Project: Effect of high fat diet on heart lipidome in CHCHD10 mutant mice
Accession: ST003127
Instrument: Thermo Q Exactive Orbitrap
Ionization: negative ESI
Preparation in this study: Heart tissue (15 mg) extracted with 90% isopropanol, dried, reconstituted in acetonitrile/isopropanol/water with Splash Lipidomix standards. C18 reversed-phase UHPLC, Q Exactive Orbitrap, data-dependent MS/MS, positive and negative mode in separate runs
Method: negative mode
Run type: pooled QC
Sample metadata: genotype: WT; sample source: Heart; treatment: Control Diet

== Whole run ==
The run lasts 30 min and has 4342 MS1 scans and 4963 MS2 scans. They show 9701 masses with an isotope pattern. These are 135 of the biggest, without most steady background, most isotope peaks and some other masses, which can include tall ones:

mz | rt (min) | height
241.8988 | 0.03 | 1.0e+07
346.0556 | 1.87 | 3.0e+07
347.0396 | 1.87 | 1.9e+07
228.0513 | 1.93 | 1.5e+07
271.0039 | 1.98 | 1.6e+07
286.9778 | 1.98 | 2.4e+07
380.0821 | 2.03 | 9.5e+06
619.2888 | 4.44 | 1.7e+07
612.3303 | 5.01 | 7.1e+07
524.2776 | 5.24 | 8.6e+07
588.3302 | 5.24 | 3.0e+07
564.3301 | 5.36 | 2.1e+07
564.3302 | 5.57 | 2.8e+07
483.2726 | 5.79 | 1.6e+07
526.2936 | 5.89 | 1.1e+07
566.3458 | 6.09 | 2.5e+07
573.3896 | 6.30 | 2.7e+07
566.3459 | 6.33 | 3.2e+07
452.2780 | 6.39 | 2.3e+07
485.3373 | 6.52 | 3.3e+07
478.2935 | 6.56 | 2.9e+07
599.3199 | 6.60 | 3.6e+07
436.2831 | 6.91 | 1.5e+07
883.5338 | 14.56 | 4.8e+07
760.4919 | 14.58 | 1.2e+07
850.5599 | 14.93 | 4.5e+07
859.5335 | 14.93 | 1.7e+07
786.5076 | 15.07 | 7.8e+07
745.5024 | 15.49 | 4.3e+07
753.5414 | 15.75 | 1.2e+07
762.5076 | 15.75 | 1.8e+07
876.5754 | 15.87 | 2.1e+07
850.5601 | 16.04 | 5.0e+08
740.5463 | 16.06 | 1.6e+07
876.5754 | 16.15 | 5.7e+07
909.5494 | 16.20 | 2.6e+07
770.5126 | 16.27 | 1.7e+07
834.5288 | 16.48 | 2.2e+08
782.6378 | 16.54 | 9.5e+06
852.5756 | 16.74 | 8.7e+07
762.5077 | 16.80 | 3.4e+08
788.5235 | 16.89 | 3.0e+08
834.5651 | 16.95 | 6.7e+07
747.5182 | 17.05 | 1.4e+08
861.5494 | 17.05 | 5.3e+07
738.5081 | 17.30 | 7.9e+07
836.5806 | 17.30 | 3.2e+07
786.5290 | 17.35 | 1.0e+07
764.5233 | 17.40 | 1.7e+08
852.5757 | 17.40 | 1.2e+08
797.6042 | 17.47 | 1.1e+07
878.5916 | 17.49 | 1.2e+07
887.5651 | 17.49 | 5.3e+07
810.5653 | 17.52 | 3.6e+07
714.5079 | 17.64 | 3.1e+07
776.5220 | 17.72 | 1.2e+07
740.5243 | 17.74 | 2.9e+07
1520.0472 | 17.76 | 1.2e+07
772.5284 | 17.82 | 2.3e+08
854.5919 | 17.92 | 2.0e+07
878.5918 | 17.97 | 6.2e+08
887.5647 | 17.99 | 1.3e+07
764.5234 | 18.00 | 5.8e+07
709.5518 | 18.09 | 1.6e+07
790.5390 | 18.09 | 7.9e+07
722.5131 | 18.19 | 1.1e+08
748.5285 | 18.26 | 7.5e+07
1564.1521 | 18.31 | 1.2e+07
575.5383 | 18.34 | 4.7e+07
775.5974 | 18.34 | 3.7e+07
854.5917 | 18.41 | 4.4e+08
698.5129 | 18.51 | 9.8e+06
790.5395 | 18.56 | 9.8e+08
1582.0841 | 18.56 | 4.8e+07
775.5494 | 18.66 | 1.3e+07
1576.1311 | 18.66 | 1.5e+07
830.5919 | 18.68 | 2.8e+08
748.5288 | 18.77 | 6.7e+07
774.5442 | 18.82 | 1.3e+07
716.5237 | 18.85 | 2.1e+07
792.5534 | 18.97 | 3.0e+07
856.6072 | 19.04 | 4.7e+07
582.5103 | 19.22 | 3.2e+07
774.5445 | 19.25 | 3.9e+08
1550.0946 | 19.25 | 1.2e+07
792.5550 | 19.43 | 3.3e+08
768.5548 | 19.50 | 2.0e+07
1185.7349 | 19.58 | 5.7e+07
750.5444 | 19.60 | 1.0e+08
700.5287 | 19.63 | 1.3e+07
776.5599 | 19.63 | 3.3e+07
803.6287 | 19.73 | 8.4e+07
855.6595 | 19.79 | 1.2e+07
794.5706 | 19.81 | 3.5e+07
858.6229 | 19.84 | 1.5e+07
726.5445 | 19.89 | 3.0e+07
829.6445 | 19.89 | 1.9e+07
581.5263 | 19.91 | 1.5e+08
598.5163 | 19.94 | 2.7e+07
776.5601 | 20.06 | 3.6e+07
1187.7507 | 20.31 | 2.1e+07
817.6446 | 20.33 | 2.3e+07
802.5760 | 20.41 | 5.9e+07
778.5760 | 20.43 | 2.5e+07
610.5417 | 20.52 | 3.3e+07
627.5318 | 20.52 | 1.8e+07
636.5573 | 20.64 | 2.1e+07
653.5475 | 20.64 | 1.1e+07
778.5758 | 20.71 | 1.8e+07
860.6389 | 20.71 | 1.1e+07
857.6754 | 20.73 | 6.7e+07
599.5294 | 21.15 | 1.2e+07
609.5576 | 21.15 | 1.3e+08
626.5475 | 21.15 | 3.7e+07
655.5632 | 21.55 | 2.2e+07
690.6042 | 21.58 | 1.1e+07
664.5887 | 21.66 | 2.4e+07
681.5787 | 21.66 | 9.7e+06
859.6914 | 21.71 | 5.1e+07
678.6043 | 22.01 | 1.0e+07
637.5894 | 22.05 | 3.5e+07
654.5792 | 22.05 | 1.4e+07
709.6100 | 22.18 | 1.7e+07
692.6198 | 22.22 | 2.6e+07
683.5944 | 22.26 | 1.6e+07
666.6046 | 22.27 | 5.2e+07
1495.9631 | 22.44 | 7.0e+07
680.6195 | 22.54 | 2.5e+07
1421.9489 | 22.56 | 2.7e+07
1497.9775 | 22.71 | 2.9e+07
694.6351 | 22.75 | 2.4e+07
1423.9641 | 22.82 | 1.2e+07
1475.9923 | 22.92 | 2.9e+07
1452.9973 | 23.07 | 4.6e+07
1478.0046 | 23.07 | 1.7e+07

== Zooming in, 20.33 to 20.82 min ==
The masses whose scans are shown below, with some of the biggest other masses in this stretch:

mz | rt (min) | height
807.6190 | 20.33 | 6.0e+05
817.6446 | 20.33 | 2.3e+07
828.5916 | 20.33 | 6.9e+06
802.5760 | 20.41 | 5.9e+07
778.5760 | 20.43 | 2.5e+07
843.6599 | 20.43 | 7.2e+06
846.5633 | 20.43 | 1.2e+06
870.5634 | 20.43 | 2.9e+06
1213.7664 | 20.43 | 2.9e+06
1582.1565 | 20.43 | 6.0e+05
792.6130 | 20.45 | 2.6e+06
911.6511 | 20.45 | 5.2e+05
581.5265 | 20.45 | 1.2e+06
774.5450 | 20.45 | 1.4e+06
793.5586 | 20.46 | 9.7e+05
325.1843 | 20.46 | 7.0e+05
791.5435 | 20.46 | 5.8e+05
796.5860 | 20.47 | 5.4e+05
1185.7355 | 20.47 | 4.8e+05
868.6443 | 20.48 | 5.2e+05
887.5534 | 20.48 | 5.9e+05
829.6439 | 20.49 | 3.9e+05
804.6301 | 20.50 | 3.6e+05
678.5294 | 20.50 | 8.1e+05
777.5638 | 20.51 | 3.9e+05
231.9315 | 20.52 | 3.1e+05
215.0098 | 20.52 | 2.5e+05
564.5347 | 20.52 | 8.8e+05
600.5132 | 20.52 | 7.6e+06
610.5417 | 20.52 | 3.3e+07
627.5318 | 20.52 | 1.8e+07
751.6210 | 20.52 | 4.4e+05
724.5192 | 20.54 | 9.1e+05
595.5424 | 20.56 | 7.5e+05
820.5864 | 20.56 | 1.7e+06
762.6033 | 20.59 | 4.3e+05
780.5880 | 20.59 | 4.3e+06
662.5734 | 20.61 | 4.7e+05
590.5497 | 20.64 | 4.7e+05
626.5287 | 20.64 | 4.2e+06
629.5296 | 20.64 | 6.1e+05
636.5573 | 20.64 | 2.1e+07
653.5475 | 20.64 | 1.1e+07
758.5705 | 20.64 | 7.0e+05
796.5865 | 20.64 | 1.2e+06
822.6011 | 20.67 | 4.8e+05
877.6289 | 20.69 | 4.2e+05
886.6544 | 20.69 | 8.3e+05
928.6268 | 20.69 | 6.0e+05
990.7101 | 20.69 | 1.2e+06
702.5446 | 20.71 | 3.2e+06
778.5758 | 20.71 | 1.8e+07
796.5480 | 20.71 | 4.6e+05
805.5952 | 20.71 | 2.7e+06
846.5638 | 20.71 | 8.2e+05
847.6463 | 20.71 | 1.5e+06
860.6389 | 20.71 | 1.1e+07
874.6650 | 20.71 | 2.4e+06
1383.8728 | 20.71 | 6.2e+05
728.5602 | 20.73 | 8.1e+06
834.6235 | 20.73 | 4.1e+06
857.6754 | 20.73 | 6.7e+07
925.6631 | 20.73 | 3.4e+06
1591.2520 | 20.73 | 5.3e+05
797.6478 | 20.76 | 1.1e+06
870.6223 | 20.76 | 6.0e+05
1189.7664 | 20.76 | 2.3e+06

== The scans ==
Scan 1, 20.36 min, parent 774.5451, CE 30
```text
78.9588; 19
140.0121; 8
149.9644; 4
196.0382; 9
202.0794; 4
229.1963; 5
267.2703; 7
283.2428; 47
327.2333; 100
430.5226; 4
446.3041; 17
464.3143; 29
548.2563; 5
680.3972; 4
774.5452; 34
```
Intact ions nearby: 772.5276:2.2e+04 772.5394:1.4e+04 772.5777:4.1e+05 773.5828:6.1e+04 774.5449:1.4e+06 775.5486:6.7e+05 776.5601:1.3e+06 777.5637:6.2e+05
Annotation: A weak lead: PE O-40:7, C45H78NO7P, [M-H]-.
Peaks:
  m/z 774.5452 C45H77NO7P- precursor
  m/z 464.3143 C23H47NO6P-
  m/z 446.3041 C23H45NO5P-
  m/z 327.2333 C22H31O2-
  m/z 283.2428 C21H31-
  m/z 229.1963 C17H25-
  m/z 196.0382 C5H11NO5P-
  m/z 140.0121 C2H7NO4P-
  m/z 78.9588 O3P-

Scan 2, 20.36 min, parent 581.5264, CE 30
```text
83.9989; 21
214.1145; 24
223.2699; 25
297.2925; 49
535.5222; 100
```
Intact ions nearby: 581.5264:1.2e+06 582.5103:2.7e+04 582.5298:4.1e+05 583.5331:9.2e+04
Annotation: Composition C35H69N2O4-; not identified further.

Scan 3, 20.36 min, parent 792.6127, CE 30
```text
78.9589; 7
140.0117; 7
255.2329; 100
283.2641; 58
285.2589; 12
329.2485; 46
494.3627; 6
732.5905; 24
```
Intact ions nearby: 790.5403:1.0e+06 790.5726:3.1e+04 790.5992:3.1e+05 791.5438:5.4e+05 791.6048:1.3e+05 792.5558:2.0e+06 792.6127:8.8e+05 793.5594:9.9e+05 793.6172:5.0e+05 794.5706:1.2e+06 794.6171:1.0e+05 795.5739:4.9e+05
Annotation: A weak lead: PC O-34:0, C42H86NO7P, [M+HCOO]-. The spectrum may be mixed.
Peaks:
  m/z 732.5905 C41H83NO7P- (C2H4O2 lost)
  m/z 494.3627 C25H53NO6P-
  m/z 329.2485 C22H33O2-
  m/z 285.2589 C21H33-
  m/z 283.2641 C18H35O2-
  m/z 255.2329 C16H31O2-
  m/z 140.0117 C2H7NO4P-
  m/z 78.9589 O3P-

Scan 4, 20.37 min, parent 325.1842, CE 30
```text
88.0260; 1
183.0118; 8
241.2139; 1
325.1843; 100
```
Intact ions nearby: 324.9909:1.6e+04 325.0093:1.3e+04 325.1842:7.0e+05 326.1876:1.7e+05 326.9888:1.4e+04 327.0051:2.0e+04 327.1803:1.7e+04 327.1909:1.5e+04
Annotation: Ion C18H29O3S-, likely [M-H]- of C18H30O3S; structure open. Likely class: Benzene and substituted derivatives.
Peaks:
  m/z 325.1843 C18H29O3S- precursor
  m/z 183.0118 C8H7O3S- (C10H22 lost)

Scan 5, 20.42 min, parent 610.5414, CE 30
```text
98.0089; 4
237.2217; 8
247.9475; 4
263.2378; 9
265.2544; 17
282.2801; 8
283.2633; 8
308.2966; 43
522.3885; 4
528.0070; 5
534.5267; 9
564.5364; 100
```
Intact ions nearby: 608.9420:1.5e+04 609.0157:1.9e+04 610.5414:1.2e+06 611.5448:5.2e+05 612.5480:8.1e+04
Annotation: Composition C37H72NO5-; not identified further.
Peaks:
  m/z 564.5364 C36H70NO3- (CH2O2 lost)
  m/z 534.5267 C35H68NO2- (C2H4O3 lost)
  m/z 308.2966 C20H38NO-
  m/z 283.2633 C18H35O2-
  m/z 282.2801 C18H36NO-
  m/z 265.2544 C18H33O-
  m/z 263.2378 C18H31O-
  m/z 237.2217 C16H29O-

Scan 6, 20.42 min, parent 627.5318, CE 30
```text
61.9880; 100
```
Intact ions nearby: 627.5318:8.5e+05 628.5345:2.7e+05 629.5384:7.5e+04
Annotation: Elutes with scan 5, and the two masses fit one molecule, C36H71NO3, as [M+HCOO]- there and [M+NO3]- here. That would make the ion C36H71N2O6-.

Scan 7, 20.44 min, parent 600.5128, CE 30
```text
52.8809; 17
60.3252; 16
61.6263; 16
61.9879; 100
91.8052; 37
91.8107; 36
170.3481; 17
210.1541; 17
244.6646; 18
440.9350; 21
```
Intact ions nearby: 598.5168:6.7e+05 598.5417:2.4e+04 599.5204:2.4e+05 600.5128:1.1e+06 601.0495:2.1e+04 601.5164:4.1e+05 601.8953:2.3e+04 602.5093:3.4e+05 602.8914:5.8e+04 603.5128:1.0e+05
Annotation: Elutes with scan 5, and together they fit one molecule, C36H71NO3, as [M+HCOO]- there and [M+Cl]- here. The ion is then C36H71ClNO3-.

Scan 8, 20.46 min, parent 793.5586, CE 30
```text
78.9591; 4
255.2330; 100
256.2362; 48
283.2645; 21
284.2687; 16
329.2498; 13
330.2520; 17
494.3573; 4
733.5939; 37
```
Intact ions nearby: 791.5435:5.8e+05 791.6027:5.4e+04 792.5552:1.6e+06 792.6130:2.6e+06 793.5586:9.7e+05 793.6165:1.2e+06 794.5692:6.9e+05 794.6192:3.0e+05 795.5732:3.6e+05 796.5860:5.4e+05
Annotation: Likely the lipid PE 40:5 (C45H80NO8P, [M-H]-). What was isolated is the M+1 isotope of that ion. The spectrum may be mixed.

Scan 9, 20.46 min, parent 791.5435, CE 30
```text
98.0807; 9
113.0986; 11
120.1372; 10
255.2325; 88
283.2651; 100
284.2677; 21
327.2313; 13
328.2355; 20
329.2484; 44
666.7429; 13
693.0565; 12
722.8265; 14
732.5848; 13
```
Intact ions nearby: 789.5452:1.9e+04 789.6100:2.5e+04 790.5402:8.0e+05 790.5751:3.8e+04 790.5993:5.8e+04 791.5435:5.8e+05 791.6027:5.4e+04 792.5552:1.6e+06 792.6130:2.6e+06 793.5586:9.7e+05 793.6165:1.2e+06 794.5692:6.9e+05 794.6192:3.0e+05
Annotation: Lipid PE 40:6 (C45H78NO8P, [M-H]-); chains and positions are not fixed. What was isolated is the M+1 isotope of that ion.

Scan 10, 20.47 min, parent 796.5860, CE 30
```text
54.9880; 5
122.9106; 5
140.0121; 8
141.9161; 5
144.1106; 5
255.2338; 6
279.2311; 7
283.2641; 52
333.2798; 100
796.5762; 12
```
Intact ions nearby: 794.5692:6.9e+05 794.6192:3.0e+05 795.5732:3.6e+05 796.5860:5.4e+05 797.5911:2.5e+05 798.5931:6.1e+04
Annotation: PE 18:0_22:3, C45H84NO8P, [M-H]-; phosphatidylethanolamine by its class-specific fragments.
Peaks:
  m/z 333.2798 C22H37O2-
  m/z 283.2641 C18H35O2-
  m/z 255.2338 C16H31O2-
  m/z 140.0121 C2H7NO4P-

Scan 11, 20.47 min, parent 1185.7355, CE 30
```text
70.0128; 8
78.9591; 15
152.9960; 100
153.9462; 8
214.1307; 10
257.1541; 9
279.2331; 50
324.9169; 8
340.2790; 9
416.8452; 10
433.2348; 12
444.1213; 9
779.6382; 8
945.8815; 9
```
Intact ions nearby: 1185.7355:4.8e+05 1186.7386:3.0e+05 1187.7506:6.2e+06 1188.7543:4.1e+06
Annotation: Best ion formula, uncertain: C63H111O16P2-.
Peaks:
  m/z 433.2348 C21H38O7P-
  m/z 279.2331 C18H31O2-
  m/z 257.1541 C17H21O2-
  m/z 152.9960 C3H6O5P-
  m/z 78.9591 O3P-

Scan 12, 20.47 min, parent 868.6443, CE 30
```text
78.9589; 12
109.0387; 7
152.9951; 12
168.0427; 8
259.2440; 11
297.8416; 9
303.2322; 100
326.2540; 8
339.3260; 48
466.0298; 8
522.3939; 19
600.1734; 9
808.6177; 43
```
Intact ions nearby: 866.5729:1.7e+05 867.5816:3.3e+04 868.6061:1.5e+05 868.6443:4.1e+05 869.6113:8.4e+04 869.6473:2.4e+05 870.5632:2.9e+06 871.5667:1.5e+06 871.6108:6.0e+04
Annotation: A weak lead: PC O-40:4, C48H90NO7P, [M+HCOO]-.
Peaks:
  m/z 522.3939 C27H57NO6P-
  m/z 339.3260 C22H43O2-
  m/z 303.2322 C20H31O2-
  m/z 259.2440 C19H31-
  m/z 168.0427 C4H11NO4P-
  m/z 152.9951 C3H6O5P-
  m/z 78.9589 O3P-

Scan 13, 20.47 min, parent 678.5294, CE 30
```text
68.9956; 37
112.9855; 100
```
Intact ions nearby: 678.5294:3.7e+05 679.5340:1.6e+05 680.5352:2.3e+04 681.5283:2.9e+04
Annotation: Comes out with scan 5, and together they fit one molecule, C36H71NO3, as [M+HCOO]- there and [M+HCOO+HCOONa]- here. Going by this scan only: A weak lead: Cer 36:1;O2, C36H71NO3, [M+CF3COO]-. Another ion of the same compound would help confirm this.
Peaks:
  m/z 112.9855 C2F3O2-
  m/z 68.9956 CF3-

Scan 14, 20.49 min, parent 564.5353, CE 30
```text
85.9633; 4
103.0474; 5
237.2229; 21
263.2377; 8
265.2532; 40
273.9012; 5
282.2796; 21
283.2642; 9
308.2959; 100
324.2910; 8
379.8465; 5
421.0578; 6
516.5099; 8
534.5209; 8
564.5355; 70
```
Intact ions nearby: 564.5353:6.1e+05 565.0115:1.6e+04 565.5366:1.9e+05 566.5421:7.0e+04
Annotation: Comes out with scan 13, and the two masses fit one molecule, C36H71NO3, as [M+CF3COO]- there and [M-H]- here. Cer 36:1;O2, C36H71NO3, [M-H]- (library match). Only the total of carbons and double bonds is known. (ceramide).
Peaks:
  m/z 564.5355 C36H70NO3- precursor
  m/z 324.2910 C20H38NO2-
  m/z 308.2959 C20H38NO-
  m/z 283.2642 C18H35O2-
  m/z 282.2796 C18H36NO-
  m/z 265.2532 C18H33O-
  m/z 263.2377 C18H31O-
  m/z 237.2229 C16H29O-

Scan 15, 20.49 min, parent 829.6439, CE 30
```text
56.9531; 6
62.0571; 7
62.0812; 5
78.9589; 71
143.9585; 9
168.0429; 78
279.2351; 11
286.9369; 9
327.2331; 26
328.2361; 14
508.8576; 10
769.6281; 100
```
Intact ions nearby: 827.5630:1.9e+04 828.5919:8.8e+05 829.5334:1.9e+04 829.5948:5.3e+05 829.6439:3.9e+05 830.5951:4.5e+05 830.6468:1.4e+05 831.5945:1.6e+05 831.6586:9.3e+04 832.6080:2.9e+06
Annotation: Composition C46H90N2O8P-; not identified further. The spectrum may be mixed.
Peaks:
  m/z 327.2331 C22H31O2-
  m/z 168.0429 C4H11NO4P-
  m/z 78.9589 O3P-

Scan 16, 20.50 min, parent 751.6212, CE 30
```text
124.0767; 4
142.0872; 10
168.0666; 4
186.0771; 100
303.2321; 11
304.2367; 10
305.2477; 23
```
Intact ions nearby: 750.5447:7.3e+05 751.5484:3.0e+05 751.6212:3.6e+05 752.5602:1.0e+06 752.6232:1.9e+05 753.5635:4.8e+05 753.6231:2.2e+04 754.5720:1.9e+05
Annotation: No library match. Formula candidates: C44H83N2O7- 0.59. Assuming C44H83N2O7-: assigned product ions: 305.2477 C20H33O2-, 303.2321 C20H31O2-, 186.0771 C8H12NO4-, 168.0666 C8H10NO3-, 142.0872 C7H12NO2-, 124.0767 C7H10NO-.

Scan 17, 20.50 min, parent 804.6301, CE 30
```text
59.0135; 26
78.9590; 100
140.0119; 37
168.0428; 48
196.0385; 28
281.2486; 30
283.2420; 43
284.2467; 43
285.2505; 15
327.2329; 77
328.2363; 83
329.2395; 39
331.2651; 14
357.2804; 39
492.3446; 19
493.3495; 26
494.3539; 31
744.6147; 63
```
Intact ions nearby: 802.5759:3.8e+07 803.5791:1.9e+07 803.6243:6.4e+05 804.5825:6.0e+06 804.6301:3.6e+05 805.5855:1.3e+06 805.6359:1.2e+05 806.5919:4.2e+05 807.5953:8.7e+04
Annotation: Best ion formula, uncertain: C44H88N2O8P-. What was isolated is the M+1 isotope of that ion. The spectrum may be mixed.

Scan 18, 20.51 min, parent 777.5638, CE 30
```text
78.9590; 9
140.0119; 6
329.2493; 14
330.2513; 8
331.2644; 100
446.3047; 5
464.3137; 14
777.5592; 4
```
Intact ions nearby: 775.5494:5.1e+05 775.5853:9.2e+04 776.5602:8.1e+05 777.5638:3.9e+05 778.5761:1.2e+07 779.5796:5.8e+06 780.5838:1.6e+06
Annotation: Lipid PE O-40:6 (C45H80NO7P, [M-H]-); chains and positions are not fixed. What was isolated is the M+1 isotope of that ion.

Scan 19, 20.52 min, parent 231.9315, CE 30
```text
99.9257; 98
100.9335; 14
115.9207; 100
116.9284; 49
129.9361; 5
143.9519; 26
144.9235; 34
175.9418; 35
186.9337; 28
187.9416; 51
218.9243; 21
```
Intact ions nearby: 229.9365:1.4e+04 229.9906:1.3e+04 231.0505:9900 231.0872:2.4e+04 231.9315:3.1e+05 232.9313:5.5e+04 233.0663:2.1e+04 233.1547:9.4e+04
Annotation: Likely inorganic or metal-containing ion.

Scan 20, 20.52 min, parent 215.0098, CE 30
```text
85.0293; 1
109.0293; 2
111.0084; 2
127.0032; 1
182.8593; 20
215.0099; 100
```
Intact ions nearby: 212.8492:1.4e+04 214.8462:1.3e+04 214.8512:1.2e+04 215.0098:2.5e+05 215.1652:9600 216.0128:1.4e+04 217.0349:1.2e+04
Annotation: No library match. No formula scored well.

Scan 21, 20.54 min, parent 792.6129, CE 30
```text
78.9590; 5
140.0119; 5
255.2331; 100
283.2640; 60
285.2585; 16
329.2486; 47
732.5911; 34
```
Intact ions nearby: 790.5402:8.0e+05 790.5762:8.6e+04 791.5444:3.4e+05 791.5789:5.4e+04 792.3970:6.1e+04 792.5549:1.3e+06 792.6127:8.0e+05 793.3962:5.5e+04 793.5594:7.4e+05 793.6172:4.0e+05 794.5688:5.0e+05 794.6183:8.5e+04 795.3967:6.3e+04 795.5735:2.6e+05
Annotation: A weak lead: PC O-34:0, C42H86NO7P, [M+HCOO]-. The spectrum may be mixed.
Peaks:
  m/z 732.5911 C41H83NO7P- (C2H4O2 lost)
  m/z 329.2486 C22H33O2-
  m/z 285.2585 C21H33-
  m/z 283.2640 C18H35O2-
  m/z 255.2331 C16H31O2-
  m/z 140.0119 C2H7NO4P-
  m/z 78.9590 O3P-

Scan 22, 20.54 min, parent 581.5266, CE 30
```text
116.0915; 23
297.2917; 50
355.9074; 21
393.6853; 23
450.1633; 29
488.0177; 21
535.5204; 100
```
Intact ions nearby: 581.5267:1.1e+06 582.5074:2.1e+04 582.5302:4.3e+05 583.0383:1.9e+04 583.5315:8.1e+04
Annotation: Best ion formula, uncertain: C35H69N2O4-. Likely class: Fatty Acyls.
Peaks:
  m/z 535.5204 C34H67N2O2- (CH2O2 lost)
  m/z 297.2917 C18H37N2O-

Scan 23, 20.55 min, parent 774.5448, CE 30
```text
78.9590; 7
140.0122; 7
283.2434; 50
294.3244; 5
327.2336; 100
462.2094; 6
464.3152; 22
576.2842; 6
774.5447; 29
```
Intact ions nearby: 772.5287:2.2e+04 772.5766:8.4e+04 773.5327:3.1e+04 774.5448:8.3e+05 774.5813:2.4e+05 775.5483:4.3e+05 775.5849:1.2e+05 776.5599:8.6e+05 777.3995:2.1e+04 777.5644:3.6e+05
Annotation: A weak lead: PE O-40:7, C45H78NO7P, [M-H]-.
Peaks:
  m/z 774.5447 C45H77NO7P- precursor
  m/z 464.3152 C23H47NO6P-
  m/z 327.2336 C22H31O2-
  m/z 283.2434 C21H31-
  m/z 140.0122 C2H7NO4P-
  m/z 78.9590 O3P-

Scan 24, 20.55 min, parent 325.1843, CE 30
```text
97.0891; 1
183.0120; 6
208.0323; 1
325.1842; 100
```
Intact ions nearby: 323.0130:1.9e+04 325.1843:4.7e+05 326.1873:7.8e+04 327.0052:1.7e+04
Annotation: Best ion formula, uncertain: C18H29O3S-.
Peaks:
  m/z 325.1842 C18H29O3S- precursor
  m/z 183.0120 C8H7O3S- (C10H22 lost)

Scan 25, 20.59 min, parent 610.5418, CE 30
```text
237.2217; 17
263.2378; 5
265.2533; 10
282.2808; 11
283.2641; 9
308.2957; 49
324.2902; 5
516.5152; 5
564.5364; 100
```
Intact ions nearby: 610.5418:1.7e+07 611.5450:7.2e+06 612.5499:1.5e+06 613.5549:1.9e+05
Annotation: Elutes with scan 14, and the two masses fit one molecule, C36H71NO3, as [M-H]- there and [M+HCOO]- here. So this ion is probably C37H72NO5-.
Peaks:
  m/z 564.5364 C36H70NO3- (CH2O2 lost)
  m/z 516.5152 C35H66NO- (C2H6O4 lost)
  m/z 324.2902 C20H38NO2-
  m/z 308.2957 C20H38NO-
  m/z 283.2641 C18H35O2-
  m/z 282.2808 C18H36NO-
  m/z 265.2533 C18H33O-
  m/z 263.2378 C18H31O-
  m/z 237.2217 C16H29O-

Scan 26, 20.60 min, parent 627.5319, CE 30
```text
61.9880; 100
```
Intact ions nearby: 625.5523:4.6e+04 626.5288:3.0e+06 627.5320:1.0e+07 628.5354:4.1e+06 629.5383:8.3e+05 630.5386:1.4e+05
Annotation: Comes out with scan 14, and together they fit one molecule, C36H71NO3, as [M-H]- there and [M+NO3]- here. The ion is then C36H71N2O6-.

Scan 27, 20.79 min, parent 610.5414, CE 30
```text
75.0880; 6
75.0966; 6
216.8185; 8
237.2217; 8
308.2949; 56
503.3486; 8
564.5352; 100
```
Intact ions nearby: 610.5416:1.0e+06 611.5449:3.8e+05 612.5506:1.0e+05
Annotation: This mass peaks at the same time as that of scan 14, and together they fit one molecule, C36H71NO3, as [M-H]- there and [M+HCOO]- here. So this ion is probably C37H72NO5-.
Peaks:
  m/z 564.5352 C36H70NO3- (CH2O2 lost)
  m/z 308.2949 C20H38NO-
  m/z 237.2217 C16H29O-

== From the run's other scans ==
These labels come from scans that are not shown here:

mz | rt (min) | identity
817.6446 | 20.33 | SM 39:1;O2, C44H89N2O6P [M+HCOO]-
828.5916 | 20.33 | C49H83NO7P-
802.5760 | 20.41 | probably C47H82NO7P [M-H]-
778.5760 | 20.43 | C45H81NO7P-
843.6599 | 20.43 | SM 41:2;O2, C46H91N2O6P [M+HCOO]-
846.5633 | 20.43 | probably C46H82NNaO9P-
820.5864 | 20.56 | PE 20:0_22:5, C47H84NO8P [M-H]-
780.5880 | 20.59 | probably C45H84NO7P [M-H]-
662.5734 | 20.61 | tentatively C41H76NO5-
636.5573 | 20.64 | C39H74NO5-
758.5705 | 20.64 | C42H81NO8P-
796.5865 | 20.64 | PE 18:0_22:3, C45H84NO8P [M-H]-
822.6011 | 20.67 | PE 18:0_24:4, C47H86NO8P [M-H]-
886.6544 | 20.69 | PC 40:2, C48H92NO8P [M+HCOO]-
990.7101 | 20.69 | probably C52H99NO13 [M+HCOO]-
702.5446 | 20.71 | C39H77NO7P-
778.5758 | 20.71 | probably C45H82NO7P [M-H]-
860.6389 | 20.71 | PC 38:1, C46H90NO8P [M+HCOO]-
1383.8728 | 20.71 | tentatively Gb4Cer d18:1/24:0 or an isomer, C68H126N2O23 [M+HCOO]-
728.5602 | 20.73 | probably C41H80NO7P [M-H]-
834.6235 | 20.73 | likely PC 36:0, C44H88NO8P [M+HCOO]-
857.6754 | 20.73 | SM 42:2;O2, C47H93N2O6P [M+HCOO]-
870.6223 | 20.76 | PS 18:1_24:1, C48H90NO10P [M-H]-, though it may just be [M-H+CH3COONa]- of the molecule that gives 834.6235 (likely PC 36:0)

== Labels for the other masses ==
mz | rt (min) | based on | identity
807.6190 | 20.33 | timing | probably [M+Cl]- of the molecule that gives 817.6446 (SM 39:1;O2)
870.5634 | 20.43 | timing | probably [M-H+HCOONa]- of the molecule that gives 802.5760 (C47H82NO7P)
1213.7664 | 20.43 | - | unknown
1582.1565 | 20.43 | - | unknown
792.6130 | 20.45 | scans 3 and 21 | tentatively PC O-34:0, C42H86NO7P [M+HCOO]- (the spectrum may be mixed)
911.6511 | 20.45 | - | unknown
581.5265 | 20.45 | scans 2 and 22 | probably C35H69N2O4-
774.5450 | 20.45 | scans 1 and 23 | tentatively PE O-40:7, C45H78NO7P [M-H]-
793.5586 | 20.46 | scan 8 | perhaps an isotope peak of C45H79NO8P-
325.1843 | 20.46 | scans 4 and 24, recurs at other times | probably C18H30O3S [M-H]- (perhaps background, or a peak's tail)
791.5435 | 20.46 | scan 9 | perhaps an isotope peak of C45H77NO8P-
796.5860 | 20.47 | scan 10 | PE 18:0_22:3, C45H84NO8P [M-H]-
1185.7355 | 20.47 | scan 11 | tentatively C63H111O16P2-
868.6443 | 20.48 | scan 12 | tentatively PC O-40:4, C48H90NO7P [M+HCOO]-
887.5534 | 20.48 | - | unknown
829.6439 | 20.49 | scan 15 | C46H90N2O8P- (the spectrum may be mixed)
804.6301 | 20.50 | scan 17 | perhaps an isotope peak of C44H88N2O8P-
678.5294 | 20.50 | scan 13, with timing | probably [M+CF3COO]- of the molecule that gives 564.5347 (putatively Cer 36:1;O2)
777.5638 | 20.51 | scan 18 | perhaps an isotope peak of C45H79NO7P-
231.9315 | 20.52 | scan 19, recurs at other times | probably an inorganic or metal-containing ion (perhaps background, or a peak's tail)
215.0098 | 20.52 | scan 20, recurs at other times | unknown (perhaps background, or a peak's tail)
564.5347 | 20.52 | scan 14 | putatively Cer 36:1;O2, C36H71NO3 [M-H]-
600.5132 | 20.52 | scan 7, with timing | probably [M+Cl]- of the molecule that gives 564.5347 (putatively Cer 36:1;O2)
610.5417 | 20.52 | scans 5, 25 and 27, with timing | probably [M+HCOO]- of the molecule that gives 564.5347 (putatively Cer 36:1;O2)
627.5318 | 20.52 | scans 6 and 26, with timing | probably [M+NO3]- of the molecule that gives 564.5347 (putatively Cer 36:1;O2)
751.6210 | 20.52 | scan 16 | unknown
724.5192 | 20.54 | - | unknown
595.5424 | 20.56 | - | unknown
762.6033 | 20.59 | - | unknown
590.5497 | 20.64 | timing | probably [M-H]- of the molecule that gives 636.5573 (C38H73NO3)
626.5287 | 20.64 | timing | probably [M+Cl]- of the molecule that gives 636.5573 (C38H73NO3)
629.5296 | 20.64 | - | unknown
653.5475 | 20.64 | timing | probably [M+NO3]- of the molecule that gives 636.5573 (C38H73NO3)
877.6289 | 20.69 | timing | probably [M+NO3]- of the molecule that gives 860.6389 (PC 38:1)
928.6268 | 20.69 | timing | probably [M+HCOO+HCOONa]- of the molecule that gives 860.6389 (PC 38:1)
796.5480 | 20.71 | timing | probably [M-H+HCOONa]- of the molecule that gives 728.5602 (C41H80NO7P)
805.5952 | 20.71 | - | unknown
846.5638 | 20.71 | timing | probably [M-H+HCOONa]- of the molecule that gives 778.5758 (C45H82NO7P)
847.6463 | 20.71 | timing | probably [M+Cl]- of the molecule that gives 857.6754 (SM 42:2;O2)
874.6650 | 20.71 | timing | probably [M+NO3]- of the molecule that gives 857.6754 (SM 42:2;O2)
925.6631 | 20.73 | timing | probably [M+HCOO+HCOONa]- of the molecule that gives 857.6754 (SM 42:2;O2)
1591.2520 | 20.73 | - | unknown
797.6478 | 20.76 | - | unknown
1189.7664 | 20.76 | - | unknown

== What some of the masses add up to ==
- At 20.33 min, 2 masses probably come from one molecule, SM 39:1;O2 (C44H89N2O6P): 817.6446 [M+HCOO]- and 807.6190 [M+Cl]-.
- At 20.41 min, 2 masses probably come from one molecule, C47H82NO7P: 802.5760 [M-H]- and 870.5634 [M-H+HCOONa]-.
- At 20.52 min, 5 masses probably come from one molecule, putatively Cer 36:1;O2 (C36H71NO3): 564.5347 [M-H]-, 610.5417 [M+HCOO]-, 600.5132 [M+Cl]-, 627.5318 [M+NO3]- and 678.5294 [M+CF3COO]-.
- At 20.64 min, 4 masses probably come from one molecule, C38H73NO3: 636.5573 [M+HCOO]-, 590.5497 [M-H]-, 626.5287 [M+Cl]- and 653.5475 [M+NO3]-.
- At 20.71 min, 3 masses probably come from one molecule, PC 38:1 (C46H90NO8P): 860.6389 [M+HCOO]-, 877.6289 [M+NO3]- and 928.6268 [M+HCOO+HCOONa]-.
- At 20.71 min, 2 masses probably come from one molecule, C45H82NO7P: 778.5758 [M-H]- and 846.5638 [M-H+HCOONa]-.
- At 20.73 min, 4 masses probably come from one molecule, SM 42:2;O2 (C47H93N2O6P): 857.6754 [M+HCOO]-, 847.6463 [M+Cl]-, 874.6650 [M+NO3]- and 925.6631 [M+HCOO+HCOONa]-.
- At 20.73 min, 2 masses probably come from one molecule, C41H80NO7P: 728.5602 [M-H]- and 796.5480 [M-H+HCOONa]-.